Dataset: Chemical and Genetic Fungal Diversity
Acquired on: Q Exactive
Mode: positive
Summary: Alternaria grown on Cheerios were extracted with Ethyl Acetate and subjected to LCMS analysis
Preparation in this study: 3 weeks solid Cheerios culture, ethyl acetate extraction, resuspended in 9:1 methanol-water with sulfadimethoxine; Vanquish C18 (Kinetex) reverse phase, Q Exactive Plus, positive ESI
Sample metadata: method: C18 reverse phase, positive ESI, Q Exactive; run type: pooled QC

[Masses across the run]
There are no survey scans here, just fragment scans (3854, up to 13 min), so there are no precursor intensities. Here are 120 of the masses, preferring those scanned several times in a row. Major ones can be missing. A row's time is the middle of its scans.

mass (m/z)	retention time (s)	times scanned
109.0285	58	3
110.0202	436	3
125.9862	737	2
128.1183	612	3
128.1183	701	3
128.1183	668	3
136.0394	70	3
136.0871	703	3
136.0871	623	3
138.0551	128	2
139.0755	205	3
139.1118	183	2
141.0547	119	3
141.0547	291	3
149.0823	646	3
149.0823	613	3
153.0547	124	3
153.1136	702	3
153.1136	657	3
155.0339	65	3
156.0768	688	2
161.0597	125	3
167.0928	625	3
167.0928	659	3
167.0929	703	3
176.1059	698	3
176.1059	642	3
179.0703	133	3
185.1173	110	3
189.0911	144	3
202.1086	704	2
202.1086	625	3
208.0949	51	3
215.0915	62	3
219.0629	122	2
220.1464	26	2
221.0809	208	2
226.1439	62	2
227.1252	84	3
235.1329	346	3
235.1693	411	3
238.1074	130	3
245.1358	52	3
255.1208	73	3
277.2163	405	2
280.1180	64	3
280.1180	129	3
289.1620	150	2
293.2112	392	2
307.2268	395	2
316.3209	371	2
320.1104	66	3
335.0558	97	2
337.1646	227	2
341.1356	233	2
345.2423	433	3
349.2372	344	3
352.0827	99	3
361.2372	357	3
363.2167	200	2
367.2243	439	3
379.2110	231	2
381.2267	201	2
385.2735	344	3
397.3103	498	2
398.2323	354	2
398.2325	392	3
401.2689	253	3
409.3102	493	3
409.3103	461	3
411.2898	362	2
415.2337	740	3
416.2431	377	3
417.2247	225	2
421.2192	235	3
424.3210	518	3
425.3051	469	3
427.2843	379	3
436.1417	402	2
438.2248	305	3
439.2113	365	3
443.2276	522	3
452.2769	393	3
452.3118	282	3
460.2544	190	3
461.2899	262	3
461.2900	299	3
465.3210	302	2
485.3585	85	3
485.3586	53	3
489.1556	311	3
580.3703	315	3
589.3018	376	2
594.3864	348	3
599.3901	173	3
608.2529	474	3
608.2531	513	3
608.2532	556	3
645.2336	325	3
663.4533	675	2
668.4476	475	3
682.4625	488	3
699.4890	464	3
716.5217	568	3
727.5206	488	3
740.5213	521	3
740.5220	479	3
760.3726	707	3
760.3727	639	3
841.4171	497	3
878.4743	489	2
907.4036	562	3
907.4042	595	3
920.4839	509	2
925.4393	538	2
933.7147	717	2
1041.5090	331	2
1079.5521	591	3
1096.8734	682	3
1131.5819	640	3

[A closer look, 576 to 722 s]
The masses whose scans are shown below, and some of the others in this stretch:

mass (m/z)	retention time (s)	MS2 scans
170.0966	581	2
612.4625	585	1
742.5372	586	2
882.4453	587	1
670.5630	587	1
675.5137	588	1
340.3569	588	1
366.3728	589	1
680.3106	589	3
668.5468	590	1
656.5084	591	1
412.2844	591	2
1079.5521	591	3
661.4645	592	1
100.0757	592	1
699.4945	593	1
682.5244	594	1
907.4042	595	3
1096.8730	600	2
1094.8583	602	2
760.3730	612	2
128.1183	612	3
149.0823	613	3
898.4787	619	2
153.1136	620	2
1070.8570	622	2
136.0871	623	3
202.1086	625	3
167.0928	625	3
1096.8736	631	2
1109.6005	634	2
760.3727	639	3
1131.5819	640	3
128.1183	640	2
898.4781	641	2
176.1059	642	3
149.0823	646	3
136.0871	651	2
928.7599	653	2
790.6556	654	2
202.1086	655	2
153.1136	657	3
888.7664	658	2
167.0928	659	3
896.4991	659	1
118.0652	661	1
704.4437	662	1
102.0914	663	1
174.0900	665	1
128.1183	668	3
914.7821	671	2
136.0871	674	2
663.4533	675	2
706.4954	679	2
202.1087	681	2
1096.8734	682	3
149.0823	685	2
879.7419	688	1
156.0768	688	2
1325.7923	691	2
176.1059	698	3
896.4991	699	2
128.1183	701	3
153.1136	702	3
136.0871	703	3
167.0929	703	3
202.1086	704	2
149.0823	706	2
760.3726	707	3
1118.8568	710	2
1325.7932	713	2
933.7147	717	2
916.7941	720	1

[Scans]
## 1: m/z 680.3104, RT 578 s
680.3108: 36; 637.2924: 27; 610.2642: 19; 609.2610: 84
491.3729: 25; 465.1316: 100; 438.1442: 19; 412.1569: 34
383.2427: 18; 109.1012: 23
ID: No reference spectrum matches. No confident formula. By mass alone: 109.1012 C8H13+.

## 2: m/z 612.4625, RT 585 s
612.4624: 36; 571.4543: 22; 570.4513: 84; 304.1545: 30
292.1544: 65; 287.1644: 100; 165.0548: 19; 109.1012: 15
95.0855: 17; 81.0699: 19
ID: Tentative composition C38H62NO5+. Confidence 0.65.
Fragment ions:
  612.4624: C38H62NO5+ (precursor)
  570.4513: C36H60NO4+ loss of C2H2O
  304.1545: C17H22NO4+
  292.1544: C16H22NO4+
  287.1644: C18H23O3+
  165.0548: C9H9O3+
  109.1012: C8H13+
  95.0855: C7H11+
  81.0699: C6H9+

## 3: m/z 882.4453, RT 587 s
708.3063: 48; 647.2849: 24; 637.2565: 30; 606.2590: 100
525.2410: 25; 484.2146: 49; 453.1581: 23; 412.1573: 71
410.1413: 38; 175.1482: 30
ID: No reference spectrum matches. No confident formula.

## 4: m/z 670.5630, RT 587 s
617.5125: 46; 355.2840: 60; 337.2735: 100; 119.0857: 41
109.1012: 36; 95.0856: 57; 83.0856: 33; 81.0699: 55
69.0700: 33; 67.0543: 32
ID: Likely formula C39H72O7 ([M+NH4]+, ion C39H76NO7+). Confidence 0.99.
Fragment ions:
  617.5125: C39H69O5+ loss of 2 H2O + NH3
  355.2840: C21H39O4+
  337.2735: C21H37O3+
  119.0857: C9H11+
  109.1012: C8H13+
  95.0856: C7H11+
  83.0856: C6H11+
  81.0699: C6H9+
  69.0700: C5H9+
  67.0543: C5H7+

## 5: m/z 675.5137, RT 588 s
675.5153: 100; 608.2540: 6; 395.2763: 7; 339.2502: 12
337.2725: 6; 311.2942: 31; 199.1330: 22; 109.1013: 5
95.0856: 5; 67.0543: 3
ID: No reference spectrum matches. No confident formula. By mass alone: 109.1013 C8H13+, 95.0856 C7H11+, 67.0543 C5H7+.

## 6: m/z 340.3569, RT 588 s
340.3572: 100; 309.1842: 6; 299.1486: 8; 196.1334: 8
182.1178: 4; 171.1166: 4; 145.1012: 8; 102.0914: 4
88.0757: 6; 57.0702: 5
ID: Ion formula C22H46NO+; adduct and structure open.

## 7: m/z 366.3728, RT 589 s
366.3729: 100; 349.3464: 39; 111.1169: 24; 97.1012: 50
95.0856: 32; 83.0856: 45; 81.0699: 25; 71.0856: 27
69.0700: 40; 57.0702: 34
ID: Likely formula C24H47NO ([M+H]+, ion C24H48NO+). Confidence 0.95. Likely class: Fatty Acyls.
Fragment ions:
  366.3729: C24H48NO+ (precursor)
  349.3464: C24H45O+ loss of NH3
  111.1169: C8H15+
  97.1012: C7H13+
  95.0856: C7H11+
  83.0856: C6H11+
  81.0699: C6H9+
  71.0856: C5H11+
  69.0700: C5H9+
  57.0702: C4H9+

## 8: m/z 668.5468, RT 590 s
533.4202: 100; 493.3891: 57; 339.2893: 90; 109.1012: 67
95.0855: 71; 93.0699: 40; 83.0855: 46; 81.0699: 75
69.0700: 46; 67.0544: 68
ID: Tentative composition C39H74NO7+. Confidence 0.85.
Fragment ions:
  493.3891: C30H53O5+ loss of C9H21NO2
  339.2893: C21H39O3+
  109.1012: C8H13+
  95.0855: C7H11+
  93.0699: C7H9+
  83.0855: C6H11+
  81.0699: C6H9+
  69.0700: C5H9+
  67.0544: C5H7+

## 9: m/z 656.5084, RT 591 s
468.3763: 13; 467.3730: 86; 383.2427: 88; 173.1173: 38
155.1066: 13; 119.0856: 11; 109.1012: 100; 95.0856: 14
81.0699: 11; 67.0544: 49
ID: Tentative composition C37H70NO8+.
Fragment ions:
  467.3730: C28H51O5+ loss of C9H19NO3
  383.2427: C21H35O6+
  173.1173: C9H17O3+
  155.1066: C9H15O2+
  119.0856: C9H11+
  109.1012: C8H13+
  95.0856: C7H11+
  81.0699: C6H9+
  67.0544: C5H7+

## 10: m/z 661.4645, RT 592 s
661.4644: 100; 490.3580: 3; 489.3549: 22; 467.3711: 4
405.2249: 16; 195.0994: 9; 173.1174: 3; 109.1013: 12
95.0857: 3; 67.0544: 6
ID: Tentative composition C37H66NaO8+.
Fragment ions:
  661.4644: C37H66NaO8+ (precursor)
  489.3549: C28H50NaO5+ loss of C9H16O3
  467.3711: C26H52NaO5+ loss of C11H14O3
  405.2249: C21H34NaO6+
  195.0994: C9H16NaO3+
  173.1174: C9H17O3+
  109.1013: C8H13+
  95.0857: C7H11+
  67.0544: C5H7+

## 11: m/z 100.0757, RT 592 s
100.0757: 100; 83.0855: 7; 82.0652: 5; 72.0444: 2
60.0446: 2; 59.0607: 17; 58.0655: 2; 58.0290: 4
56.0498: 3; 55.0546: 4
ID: Ion formula C5H10NO+; adduct and structure open. Confidence 0.99.
Fragment ions:
  100.0757: C5H10NO+ (precursor)
  82.0652: C5H8N+ loss of H2O
  72.0444: C3H6NO+ loss of C2H4
  60.0446: C2H6NO+ loss of C3H4
  58.0655: C3H8N+ loss of C2H2O
  58.0290: C2H4NO+ loss of C3H6
  56.0498: C3H6N+ loss of C2H4O
  55.0546: C4H7+ loss of CH3NO

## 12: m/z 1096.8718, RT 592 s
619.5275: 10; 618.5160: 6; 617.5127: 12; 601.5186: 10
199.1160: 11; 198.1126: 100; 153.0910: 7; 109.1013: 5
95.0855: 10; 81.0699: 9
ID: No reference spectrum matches. No confident formula. By mass alone: 95.0855 C7H11+, 81.0699 C6H9+.

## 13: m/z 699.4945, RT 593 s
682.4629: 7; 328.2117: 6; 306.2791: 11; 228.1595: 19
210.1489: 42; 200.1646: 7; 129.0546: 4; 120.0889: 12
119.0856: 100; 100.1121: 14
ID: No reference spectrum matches. Ranked ion formulas (unconfirmed): C41H67N2O7+ 0.57. Assuming C41H67N2O7+: assigned ions: 328.2117 C17H30NO5+, 306.2791 C20H36NO+, 228.1595 C12H22NO3+, 210.1489 C12H20NO2+, 200.1646 C11H22NO2+, 119.0856 C9H11+, 100.1121 C6H14N+.

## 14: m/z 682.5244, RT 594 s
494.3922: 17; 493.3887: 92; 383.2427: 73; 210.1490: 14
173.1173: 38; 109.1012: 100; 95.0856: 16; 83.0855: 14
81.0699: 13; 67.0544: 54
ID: Tentative composition C39H72NO8+.
Fragment ions:
  493.3887: C30H53O5+ loss of C9H19NO3
  383.2427: C21H35O6+
  210.1490: C12H20NO2+
  173.1173: C9H17O3+
  109.1012: C8H13+
  95.0856: C7H11+
  83.0855: C6H11+
  81.0699: C6H9+
  67.0544: C5H7+

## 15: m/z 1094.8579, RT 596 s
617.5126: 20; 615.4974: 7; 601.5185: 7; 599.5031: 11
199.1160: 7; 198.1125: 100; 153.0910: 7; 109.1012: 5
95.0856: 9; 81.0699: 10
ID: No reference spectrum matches. No confident formula. By mass alone: 109.1012 C8H13+, 95.0856 C7H11+, 81.0699 C6H9+.

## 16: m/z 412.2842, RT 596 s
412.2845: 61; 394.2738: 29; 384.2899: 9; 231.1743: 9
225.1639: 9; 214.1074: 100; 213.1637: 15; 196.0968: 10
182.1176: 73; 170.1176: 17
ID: Ion formula C26H38NO3+; adduct and structure open. Confidence 0.99. Likely class: Prenol lipids.
Fragment ions:
  412.2845: C26H38NO3+ (precursor)
  394.2738: C26H36NO2+ loss of H2O
  384.2899: C25H38NO2+ loss of CO
  231.1743: C16H23O+ loss of C10H15NO2
  225.1639: C17H21+ loss of C9H17NO3
  213.1637: C16H21+ loss of C10H17NO3
  196.0968: C10H14NO3+
  182.1176: C10H16NO2+
  170.1176: C9H16NO2+

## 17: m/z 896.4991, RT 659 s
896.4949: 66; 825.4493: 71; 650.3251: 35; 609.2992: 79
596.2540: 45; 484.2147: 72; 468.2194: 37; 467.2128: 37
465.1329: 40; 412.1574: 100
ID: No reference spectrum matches. No confident formula.

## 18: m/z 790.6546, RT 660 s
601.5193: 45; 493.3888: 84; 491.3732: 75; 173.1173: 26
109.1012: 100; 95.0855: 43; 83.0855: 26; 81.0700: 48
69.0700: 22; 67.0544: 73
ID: Likely formula C48H84O7 ([M+NH4]+, ion C48H88NO7+). Confidence 0.96. Likely class: Glycerolipids.
Fragment ions:
  601.5193: C39H69O4+ loss of C9H19NO3
  493.3888: C30H53O5+
  491.3732: C30H51O5+
  173.1173: C9H17O3+
  109.1012: C8H13+
  95.0855: C7H11+
  83.0855: C6H11+
  81.0700: C6H9+
  69.0700: C5H9+
  67.0544: C5H7+

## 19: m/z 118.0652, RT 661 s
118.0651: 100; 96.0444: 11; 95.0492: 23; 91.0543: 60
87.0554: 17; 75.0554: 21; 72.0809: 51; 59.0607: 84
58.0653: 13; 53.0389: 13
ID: Tentative composition C8H8N+.

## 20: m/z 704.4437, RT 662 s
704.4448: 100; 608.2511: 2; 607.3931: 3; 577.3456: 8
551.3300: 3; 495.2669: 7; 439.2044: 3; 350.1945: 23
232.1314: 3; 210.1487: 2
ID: Likely formula C36H63N3O9 ([M+Na]+, ion C36H63N3NaO9+). Confidence 0.92. Likely class: Peptidomimetics.
Fragment ions:
  704.4448: C36H63N3NaO9+ (precursor)
  607.3931: C31H56N2NaO8+ loss of C5H7NO
  577.3456: C29H50N2NaO8+ loss of C7H13NO
  551.3300: C27H48N2NaO8+ loss of C9H15NO
  495.2669: C23H40N2NaO8+
  439.2044: C19H32N2NaO8+
  350.1945: C17H29NNaO5+
  232.1314: C12H19NNaO2+
  210.1487: C12H20NO2+
Possible structures for C36H63N3O9 [M+Na]+ (probability):
  Enniatin A, CCC(C)C1C(=O)OC(C(C)C)C(=O)N(C)C(C(C)CC)C(=O)OC(C(C)C)C(=O)N(C)C(C(C)CC)C(=O)OC(C(C)C)C(=O)N1C 22%
  Enniatin A2, CCC(C)C1C(=O)OC(C(C)C)C(=O)N(C)C(C(C)CC)C(=O)OC(C(C)C)C(=O)N(C)C(CC(C)C)C(=O)OC(C(C)C)C(=O)N1C 7%
  Enniatin C, CC(C)CC1C(=O)OC(C(C)C)C(=O)N(C)C(CC(C)C)C(=O)OC(C(C)C)C(=O)N(C)C(CC(C)C)C(=O)OC(C(C)C)C(=O)N1C 5%
  CCCCC1C(=O)OC(C(C)C)C(=O)N(C)C(C(C)CC)C(=O)OC(C(C)C)C(=O)N(C)C(C(C)CC)C(=O)OC(C(C)C)C(=O)N1C (in silico) 3%
  other 63%

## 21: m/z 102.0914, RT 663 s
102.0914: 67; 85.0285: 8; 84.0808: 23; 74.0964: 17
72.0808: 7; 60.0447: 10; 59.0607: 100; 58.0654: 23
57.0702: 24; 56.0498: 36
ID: Ion formula C5H12NO+; adduct and structure open. Confidence 1.00.
Fragment ions:
  102.0914: C5H12NO+ (precursor)
  84.0808: C5H10N+ loss of H2O
  74.0964: C4H12N+ loss of CO
  72.0808: C4H10N+ loss of CH2O
  60.0447: C2H6NO+ loss of C3H6
  58.0654: C3H8N+ loss of C2H4O
  57.0702: C4H9+ loss of CH3NO
  56.0498: C3H6N+ loss of C2H6O

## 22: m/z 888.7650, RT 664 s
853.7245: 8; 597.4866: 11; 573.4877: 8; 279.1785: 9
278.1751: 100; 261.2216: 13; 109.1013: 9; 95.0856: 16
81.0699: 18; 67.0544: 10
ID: Ion formula C55H102NO7+; adduct and structure open. A better scan would help confirm this. Confidence 0.95.
Fragment ions:
  573.4877: C37H65O4+
  278.1751: C16H24NO3+
  261.2216: C18H29O+
  109.1013: C8H13+
  95.0856: C7H11+
  81.0699: C6H9+
  67.0544: C5H7+

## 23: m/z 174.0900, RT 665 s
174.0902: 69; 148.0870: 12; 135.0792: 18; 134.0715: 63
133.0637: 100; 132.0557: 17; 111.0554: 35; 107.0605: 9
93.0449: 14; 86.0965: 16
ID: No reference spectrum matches. No confident formula. By mass alone: 134.0715 C7H8N3+, 132.0557 C7H6N3+, 107.0605 C6H7N2+, 86.0965 C5H12N+. Possible markers: 86.0965 (leucine or isoleucine immonium).

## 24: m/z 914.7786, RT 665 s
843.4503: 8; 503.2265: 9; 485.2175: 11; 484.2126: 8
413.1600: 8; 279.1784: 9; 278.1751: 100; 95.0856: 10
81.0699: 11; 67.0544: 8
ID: Ion formula C57H104NO7+; adduct and structure open. A better scan would help confirm this. Confidence 0.93.
Fragment ions:
  278.1751: C16H24NO3+
  95.0856: C7H11+
  81.0699: C6H9+
  67.0544: C5H7+

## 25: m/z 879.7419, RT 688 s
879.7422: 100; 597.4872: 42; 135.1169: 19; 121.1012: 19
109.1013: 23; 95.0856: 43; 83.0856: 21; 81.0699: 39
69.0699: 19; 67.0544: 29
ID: Likely formula C57H98O6 ([M+H]+, ion C57H99O6+). Confidence 0.93.
Fragment ions:
  879.7422: C57H99O6+ (precursor)
  597.4872: C39H65O4+
  135.1169: C10H15+
  121.1012: C9H13+
  109.1013: C8H13+
  95.0856: C7H11+
  83.0856: C6H11+
  81.0699: C6H9+
  69.0699: C5H9+
  67.0544: C5H7+

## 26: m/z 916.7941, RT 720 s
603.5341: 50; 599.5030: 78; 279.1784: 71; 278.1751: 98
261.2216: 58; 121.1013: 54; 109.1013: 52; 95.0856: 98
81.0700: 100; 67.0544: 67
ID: Ion formula C57H106NO7+; adduct and structure open. Confidence 0.91. Likely class: Glycerolipids.
Fragment ions:
  603.5341: C39H71O4+
  599.5030: C39H67O4+
  278.1751: C16H24NO3+
  261.2216: C18H29O+
  121.1013: C9H13+
  109.1013: C8H13+
  95.0856: C7H11+
  81.0700: C6H9+
  67.0544: C5H7+

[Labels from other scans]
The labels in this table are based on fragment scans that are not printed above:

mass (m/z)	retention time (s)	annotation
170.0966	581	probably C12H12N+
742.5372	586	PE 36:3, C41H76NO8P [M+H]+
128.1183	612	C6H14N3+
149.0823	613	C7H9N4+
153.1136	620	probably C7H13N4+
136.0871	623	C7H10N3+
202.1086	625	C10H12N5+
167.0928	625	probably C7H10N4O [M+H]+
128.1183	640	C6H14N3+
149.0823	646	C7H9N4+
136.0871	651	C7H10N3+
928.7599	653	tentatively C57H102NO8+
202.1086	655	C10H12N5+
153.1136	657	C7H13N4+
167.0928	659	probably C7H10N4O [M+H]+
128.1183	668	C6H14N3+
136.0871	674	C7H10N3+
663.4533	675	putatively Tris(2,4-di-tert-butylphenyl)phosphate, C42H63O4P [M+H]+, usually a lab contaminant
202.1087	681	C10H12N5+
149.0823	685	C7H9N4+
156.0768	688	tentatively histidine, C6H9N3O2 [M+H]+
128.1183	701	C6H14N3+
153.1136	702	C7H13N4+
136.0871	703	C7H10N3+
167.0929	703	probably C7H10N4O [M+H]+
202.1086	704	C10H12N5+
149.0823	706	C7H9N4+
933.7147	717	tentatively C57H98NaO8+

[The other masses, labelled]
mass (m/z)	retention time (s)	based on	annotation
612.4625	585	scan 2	tentatively C38H62NO5+
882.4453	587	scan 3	no label
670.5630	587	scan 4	probably C39H72O7 [M+NH4]+
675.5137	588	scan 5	no label
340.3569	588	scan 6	probably C22H46NO+
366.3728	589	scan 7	probably C24H47NO [M+H]+
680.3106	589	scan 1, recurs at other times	no label (perhaps background, or a peak's tail)
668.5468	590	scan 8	tentatively C39H74NO7+
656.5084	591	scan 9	tentatively C37H70NO8+
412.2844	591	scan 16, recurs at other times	C26H38NO3+ (perhaps background, or a peak's tail)
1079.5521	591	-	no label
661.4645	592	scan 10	tentatively C37H66NaO8+
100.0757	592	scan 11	C5H10NO+
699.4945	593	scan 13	no label
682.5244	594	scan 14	tentatively C39H72NO8+
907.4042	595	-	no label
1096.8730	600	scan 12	no label
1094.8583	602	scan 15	no label
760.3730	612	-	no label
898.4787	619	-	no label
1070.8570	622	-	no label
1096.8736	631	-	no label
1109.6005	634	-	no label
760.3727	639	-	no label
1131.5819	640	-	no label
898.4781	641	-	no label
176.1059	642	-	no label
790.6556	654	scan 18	probably C48H84O7 [M+NH4]+
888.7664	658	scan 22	probably C55H102NO7+
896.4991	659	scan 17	no label
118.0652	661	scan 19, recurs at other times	tentatively C8H8N+ (perhaps background, or a peak's tail)
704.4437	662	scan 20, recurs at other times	probably C36H63N3O9 [M+Na]+ (perhaps background, or a peak's tail)
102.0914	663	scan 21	C5H12NO+
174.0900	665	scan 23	no label
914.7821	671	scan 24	probably C57H104NO7+
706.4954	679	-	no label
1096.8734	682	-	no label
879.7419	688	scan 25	probably C57H98O6 [M+H]+
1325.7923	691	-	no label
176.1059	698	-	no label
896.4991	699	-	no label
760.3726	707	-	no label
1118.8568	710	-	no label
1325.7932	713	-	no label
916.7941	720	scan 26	C57H106NO7+